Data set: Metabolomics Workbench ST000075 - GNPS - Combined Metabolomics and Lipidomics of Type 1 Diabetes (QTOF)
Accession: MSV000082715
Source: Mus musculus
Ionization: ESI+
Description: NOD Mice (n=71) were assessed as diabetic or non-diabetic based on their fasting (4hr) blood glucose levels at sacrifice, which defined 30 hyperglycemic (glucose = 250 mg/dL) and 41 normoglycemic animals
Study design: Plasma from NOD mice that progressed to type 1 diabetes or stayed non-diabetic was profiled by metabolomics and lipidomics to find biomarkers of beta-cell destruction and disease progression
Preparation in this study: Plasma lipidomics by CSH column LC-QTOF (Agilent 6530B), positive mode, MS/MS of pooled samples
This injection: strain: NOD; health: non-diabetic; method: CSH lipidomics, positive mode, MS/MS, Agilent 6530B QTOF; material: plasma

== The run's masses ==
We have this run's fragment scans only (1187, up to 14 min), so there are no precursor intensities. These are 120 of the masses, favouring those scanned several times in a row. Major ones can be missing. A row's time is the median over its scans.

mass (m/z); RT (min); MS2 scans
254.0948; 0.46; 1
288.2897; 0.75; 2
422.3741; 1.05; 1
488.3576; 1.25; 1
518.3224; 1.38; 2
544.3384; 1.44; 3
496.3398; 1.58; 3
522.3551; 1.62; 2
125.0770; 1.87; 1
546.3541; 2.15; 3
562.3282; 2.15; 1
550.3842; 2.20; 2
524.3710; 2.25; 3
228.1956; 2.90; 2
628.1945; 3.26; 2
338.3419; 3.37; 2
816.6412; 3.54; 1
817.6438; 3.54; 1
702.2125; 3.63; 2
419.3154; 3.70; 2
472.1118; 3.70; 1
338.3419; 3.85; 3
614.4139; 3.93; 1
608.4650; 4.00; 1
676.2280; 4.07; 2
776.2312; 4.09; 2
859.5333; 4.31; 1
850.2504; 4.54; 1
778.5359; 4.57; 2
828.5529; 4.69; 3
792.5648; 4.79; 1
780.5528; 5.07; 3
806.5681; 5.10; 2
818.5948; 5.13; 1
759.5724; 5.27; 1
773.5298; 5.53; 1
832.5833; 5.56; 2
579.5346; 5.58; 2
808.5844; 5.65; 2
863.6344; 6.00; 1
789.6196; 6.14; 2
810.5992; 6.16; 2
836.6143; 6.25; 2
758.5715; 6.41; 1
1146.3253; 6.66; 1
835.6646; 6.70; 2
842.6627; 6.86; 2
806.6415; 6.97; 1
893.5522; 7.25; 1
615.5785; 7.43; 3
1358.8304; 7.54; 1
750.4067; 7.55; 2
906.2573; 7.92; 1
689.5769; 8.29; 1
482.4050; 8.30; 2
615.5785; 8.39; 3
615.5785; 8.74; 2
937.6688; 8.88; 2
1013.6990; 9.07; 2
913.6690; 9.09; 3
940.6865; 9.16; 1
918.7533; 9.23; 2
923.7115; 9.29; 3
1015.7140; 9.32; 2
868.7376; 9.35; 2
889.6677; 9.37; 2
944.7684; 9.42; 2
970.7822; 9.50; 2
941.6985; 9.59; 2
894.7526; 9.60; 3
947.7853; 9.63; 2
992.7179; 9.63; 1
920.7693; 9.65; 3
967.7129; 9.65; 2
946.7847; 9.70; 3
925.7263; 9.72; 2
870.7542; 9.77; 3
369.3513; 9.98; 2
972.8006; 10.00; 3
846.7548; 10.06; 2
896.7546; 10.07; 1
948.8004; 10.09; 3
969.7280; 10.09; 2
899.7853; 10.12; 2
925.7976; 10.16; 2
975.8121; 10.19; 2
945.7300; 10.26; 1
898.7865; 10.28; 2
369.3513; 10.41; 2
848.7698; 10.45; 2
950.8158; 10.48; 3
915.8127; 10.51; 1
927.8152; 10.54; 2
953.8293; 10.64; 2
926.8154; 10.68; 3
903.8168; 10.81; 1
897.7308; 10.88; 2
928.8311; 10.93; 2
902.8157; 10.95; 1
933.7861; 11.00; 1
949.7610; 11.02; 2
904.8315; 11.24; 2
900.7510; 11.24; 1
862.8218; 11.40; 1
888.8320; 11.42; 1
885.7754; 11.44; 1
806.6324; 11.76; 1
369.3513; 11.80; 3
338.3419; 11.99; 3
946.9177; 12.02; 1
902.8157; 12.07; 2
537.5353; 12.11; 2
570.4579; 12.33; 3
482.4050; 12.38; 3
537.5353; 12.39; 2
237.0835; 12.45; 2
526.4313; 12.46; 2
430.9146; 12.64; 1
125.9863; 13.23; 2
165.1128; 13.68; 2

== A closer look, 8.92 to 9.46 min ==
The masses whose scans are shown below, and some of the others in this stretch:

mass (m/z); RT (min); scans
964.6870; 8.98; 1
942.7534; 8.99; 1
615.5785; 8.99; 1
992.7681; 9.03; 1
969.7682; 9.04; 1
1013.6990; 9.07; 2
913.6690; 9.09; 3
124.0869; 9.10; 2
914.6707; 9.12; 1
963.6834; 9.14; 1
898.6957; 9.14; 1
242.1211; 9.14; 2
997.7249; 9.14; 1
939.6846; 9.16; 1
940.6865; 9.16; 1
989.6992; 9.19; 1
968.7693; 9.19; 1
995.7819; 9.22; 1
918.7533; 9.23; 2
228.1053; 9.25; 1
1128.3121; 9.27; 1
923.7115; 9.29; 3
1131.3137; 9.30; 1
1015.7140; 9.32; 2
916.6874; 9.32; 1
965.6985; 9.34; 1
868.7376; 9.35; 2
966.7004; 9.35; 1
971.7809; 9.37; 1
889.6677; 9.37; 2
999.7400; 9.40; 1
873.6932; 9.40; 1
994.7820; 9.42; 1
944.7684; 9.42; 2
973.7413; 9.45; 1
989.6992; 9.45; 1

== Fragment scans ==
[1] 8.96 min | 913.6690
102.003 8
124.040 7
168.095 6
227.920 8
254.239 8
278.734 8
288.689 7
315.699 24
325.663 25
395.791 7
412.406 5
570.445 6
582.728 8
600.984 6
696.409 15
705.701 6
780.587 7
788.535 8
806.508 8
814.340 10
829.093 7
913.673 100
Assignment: Best ion formula, uncertain: C57H94KO6+. Another ion of the same compound would help confirm this.

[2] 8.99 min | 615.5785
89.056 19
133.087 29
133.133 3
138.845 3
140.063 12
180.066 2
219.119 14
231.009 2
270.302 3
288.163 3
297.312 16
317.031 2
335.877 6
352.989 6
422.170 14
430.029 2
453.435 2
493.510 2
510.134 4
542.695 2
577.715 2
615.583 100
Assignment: Best ion formula, uncertain: C38H76N2NaO2+. Another ion of the same compound would help confirm this.

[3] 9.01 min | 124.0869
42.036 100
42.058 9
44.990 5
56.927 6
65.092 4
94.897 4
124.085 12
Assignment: Ion C6H10N3+, likely [M+H]+ of C6H9N3; structure open. Much of the strong signal is not assigned to this ion.

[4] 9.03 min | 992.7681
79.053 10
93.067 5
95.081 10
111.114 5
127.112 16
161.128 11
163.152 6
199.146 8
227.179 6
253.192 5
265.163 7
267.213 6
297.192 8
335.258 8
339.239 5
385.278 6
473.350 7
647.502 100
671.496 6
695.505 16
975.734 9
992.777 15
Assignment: Level 3: TG 62:14 | C65H98O6 | [M+NH4]+.
Assigned peaks:
992.777 C65H102NO6+ precursor
695.505 C47H67O4+
647.502 C43H67O4+
335.258 C21H35O3+
265.163 C12H25O6+
227.179 C17H23+
127.112 C8H15O+
79.053 C6H7+

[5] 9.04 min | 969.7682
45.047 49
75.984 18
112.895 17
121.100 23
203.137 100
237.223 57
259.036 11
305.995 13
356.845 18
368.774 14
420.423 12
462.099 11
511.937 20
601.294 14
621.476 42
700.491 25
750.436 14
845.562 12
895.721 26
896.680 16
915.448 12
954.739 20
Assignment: Best ion formula, uncertain: C63H102NO6+. What was isolated is the M+1 isotope of that ion.

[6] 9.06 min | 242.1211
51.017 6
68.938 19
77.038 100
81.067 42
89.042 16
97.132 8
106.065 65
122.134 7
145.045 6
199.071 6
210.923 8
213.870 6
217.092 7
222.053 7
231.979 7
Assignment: Ion C12H20NO2S+, likely [M+H]+ of C12H19NO2S; structure open. Estimated probability 0.74.
Assigned peaks:
106.065 C7H8N+ loss of C5H12O2S
89.042 C4H9S+ loss of C8H11NO2
77.038 C6H5+ loss of C6H15NO2S

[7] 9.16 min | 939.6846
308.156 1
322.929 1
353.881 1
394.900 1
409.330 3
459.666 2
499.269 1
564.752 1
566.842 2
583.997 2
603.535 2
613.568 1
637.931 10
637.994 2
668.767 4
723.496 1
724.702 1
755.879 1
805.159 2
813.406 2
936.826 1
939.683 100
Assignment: The ion is C59H96KO6+. Another ion of the same compound would help confirm this.

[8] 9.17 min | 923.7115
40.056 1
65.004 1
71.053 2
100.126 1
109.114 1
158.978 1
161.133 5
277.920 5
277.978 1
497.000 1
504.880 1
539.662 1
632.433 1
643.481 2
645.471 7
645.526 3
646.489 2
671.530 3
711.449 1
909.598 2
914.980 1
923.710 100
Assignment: Best ion formula, uncertain: C59H96NaO6+. This scan alone may not settle the call.

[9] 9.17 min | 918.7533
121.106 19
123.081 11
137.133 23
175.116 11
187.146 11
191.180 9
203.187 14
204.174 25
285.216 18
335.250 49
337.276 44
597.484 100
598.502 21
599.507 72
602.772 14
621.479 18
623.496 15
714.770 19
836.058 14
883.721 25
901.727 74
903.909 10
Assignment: The ion is C59H100NO6+. Estimated probability 1.00.
Assigned peaks:
901.727 C59H97O6+ loss of NH3
883.721 C59H95O5+ loss of H2O + NH3
599.507 C42H65NO+•
598.502 C35H68NO6+
337.276 C24H35N+•
204.174 C14H22N+
191.180 C14H23+
137.133 C10H17+
123.081 C8H11O+

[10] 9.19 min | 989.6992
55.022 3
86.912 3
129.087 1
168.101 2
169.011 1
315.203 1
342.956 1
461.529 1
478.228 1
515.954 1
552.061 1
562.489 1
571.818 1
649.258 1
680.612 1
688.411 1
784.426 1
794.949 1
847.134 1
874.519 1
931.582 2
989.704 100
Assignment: The ion is C63H98KO6+. Another ion of the same compound would help confirm this.

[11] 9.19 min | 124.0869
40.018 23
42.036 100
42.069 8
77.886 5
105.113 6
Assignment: Ion C6H10N3+, likely [M+H]+ of C6H9N3; structure open. Much of the strong signal is not assigned to this ion.

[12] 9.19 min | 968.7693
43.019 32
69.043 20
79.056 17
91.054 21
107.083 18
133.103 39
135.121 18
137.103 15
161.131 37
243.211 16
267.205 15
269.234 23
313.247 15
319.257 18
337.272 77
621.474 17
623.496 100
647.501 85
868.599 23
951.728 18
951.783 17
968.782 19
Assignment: The ion is C63H102NO6+.

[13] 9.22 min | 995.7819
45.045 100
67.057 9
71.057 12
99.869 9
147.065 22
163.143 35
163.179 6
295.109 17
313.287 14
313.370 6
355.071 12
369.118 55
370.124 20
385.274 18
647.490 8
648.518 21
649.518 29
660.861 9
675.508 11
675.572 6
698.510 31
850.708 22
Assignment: Low-mass fragments fit 163.143 C7H19N2O2+.

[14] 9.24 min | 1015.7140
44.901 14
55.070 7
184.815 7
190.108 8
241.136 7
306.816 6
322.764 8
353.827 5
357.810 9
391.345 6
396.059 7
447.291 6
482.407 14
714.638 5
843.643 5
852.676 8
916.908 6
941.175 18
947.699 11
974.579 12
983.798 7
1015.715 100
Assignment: Best ion formula, uncertain: C65H100KO6+. Another ion of the same compound would help confirm this.

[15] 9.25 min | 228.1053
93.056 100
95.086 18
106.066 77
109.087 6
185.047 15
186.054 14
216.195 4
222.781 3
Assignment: Best ion formula, uncertain: C11H18NO2S+. The call may need more than this one scan. Estimated probability 0.79.
Assigned peaks:
106.066 C7H8N+ loss of C4H10O2S
95.086 C7H11+ loss of C4H7NO2S
93.056 C6H7N+•

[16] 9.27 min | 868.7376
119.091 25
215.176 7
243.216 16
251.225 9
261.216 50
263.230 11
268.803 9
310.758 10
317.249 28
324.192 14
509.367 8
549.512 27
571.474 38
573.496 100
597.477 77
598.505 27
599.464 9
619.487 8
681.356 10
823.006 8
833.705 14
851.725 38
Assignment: The ion is C55H98NO6+. Estimated probability 0.99.
Assigned peaks:
833.705 C55H93O5+ loss of H2O + NH3
599.464 C38H63O5+
598.505 C35H68NO6+
597.477 C38H63NO4+•
571.474 C37H63O4+
324.192 C18H28O5+•

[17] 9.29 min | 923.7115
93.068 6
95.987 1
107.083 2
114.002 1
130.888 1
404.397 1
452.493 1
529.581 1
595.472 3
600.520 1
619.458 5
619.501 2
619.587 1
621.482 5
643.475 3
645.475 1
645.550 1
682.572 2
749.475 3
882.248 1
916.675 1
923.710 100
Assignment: Ion C59H96NaO6+, likely [M+Na]+ of C59H96O6; structure open.

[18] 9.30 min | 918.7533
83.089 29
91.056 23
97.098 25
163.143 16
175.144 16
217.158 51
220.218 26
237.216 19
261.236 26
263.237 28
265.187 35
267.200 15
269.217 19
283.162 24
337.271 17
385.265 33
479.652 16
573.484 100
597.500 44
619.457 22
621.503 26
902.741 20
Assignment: Appears at about the same time as scan 17, and the two masses fit one molecule, C59H96O6, as [M+Na]+ there and [M+NH4]+ here. So this ion is probably C59H100NO6+.

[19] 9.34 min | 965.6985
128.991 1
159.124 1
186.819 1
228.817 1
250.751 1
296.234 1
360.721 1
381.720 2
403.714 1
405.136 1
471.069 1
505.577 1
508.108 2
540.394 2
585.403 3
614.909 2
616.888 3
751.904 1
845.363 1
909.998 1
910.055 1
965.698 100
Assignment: The ion is C61H98KO6+. Another ion of the same compound would help confirm this.

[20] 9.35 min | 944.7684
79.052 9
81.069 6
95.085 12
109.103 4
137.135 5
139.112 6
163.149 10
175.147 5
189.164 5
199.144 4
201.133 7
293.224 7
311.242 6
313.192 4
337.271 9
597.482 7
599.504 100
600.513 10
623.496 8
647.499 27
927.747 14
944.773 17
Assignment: triacylglycerol; TG 58:10; C61H98O6; [M+NH4]+.
Assigned peaks:
944.773 C61H102NO6+ precursor
927.747 C61H99O6+ loss of NH3
647.499 C43H67O4+
600.513 C42H66NO+
599.504 C39H67O4+
189.164 C14H21+
175.147 C13H19+
163.149 C12H19+
139.112 C9H15O+
95.085 C7H11+
81.069 C6H9+

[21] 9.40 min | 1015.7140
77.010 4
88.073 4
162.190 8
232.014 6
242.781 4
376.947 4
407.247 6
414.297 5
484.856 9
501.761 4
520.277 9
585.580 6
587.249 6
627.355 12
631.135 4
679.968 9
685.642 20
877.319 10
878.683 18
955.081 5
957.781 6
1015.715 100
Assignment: Best ion formula, uncertain: C65H100KO6+. Another ion of the same compound would help confirm this.

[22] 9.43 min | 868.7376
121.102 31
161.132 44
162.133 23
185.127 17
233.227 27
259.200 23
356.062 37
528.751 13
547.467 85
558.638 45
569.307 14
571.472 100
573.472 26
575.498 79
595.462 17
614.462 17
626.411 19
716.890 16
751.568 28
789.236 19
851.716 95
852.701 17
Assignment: The ion is C55H98NO6+.

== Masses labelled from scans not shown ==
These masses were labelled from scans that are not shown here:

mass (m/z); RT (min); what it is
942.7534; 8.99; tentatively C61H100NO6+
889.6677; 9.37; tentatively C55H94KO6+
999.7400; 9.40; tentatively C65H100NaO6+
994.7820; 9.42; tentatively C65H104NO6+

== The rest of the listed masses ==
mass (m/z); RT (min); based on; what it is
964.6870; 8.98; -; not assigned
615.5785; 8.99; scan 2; tentatively C38H76N2NaO2+
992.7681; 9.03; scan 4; TG 62:14, C65H98O6 [M+NH4]+
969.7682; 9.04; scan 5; perhaps an isotope peak of C63H102NO6+
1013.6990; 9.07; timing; probably [M+K]+ of the molecule that gives 992.7681 (TG 62:14)
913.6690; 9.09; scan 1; tentatively C57H94KO6+
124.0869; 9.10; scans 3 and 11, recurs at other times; probably C6H9N3 [M+H]+ (the spectrum may be mixed) (perhaps background, or a peak's tail)
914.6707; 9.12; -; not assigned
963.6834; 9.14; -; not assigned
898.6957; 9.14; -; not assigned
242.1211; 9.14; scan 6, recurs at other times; probably C12H19NO2S [M+H]+ (perhaps background, or a peak's tail)
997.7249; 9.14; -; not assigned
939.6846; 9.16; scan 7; probably C59H96KO6+
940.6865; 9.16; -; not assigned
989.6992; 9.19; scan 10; probably C63H98KO6+
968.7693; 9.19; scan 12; probably C63H102NO6+
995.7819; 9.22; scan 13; not assigned
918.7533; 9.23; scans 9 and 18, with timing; probably [M+NH4]+ of the molecule that gives 923.7115 (C59H96O6)
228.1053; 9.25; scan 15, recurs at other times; tentatively C11H18NO2S+ (perhaps background, or a peak's tail)
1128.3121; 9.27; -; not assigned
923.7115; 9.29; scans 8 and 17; probably C59H96O6 [M+Na]+
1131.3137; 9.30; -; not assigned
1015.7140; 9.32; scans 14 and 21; tentatively C65H100KO6+
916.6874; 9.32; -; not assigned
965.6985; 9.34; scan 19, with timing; probably [M+K]+ of the molecule that gives 944.7684 (TG 58:10)
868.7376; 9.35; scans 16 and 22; C55H98NO6+
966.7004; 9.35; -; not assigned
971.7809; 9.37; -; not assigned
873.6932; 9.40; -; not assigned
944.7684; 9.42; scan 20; TG 58:10, C61H98O6 [M+NH4]+
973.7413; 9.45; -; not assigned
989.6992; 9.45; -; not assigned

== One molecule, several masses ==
- At 9.03 min, 2 masses probably come from one molecule, TG 62:14 (C65H98O6): 992.7681 [M+NH4]+ and 1013.6990 [M+K]+.
- At 9.29 min, 2 masses probably come from one molecule, C59H96O6: 923.7115 [M+Na]+ and 918.7533 [M+NH4]+.
- At 9.42 min, 2 masses probably come from one molecule, TG 58:10 (C61H98O6): 944.7684 [M+NH4]+ and 965.6985 [M+K]+.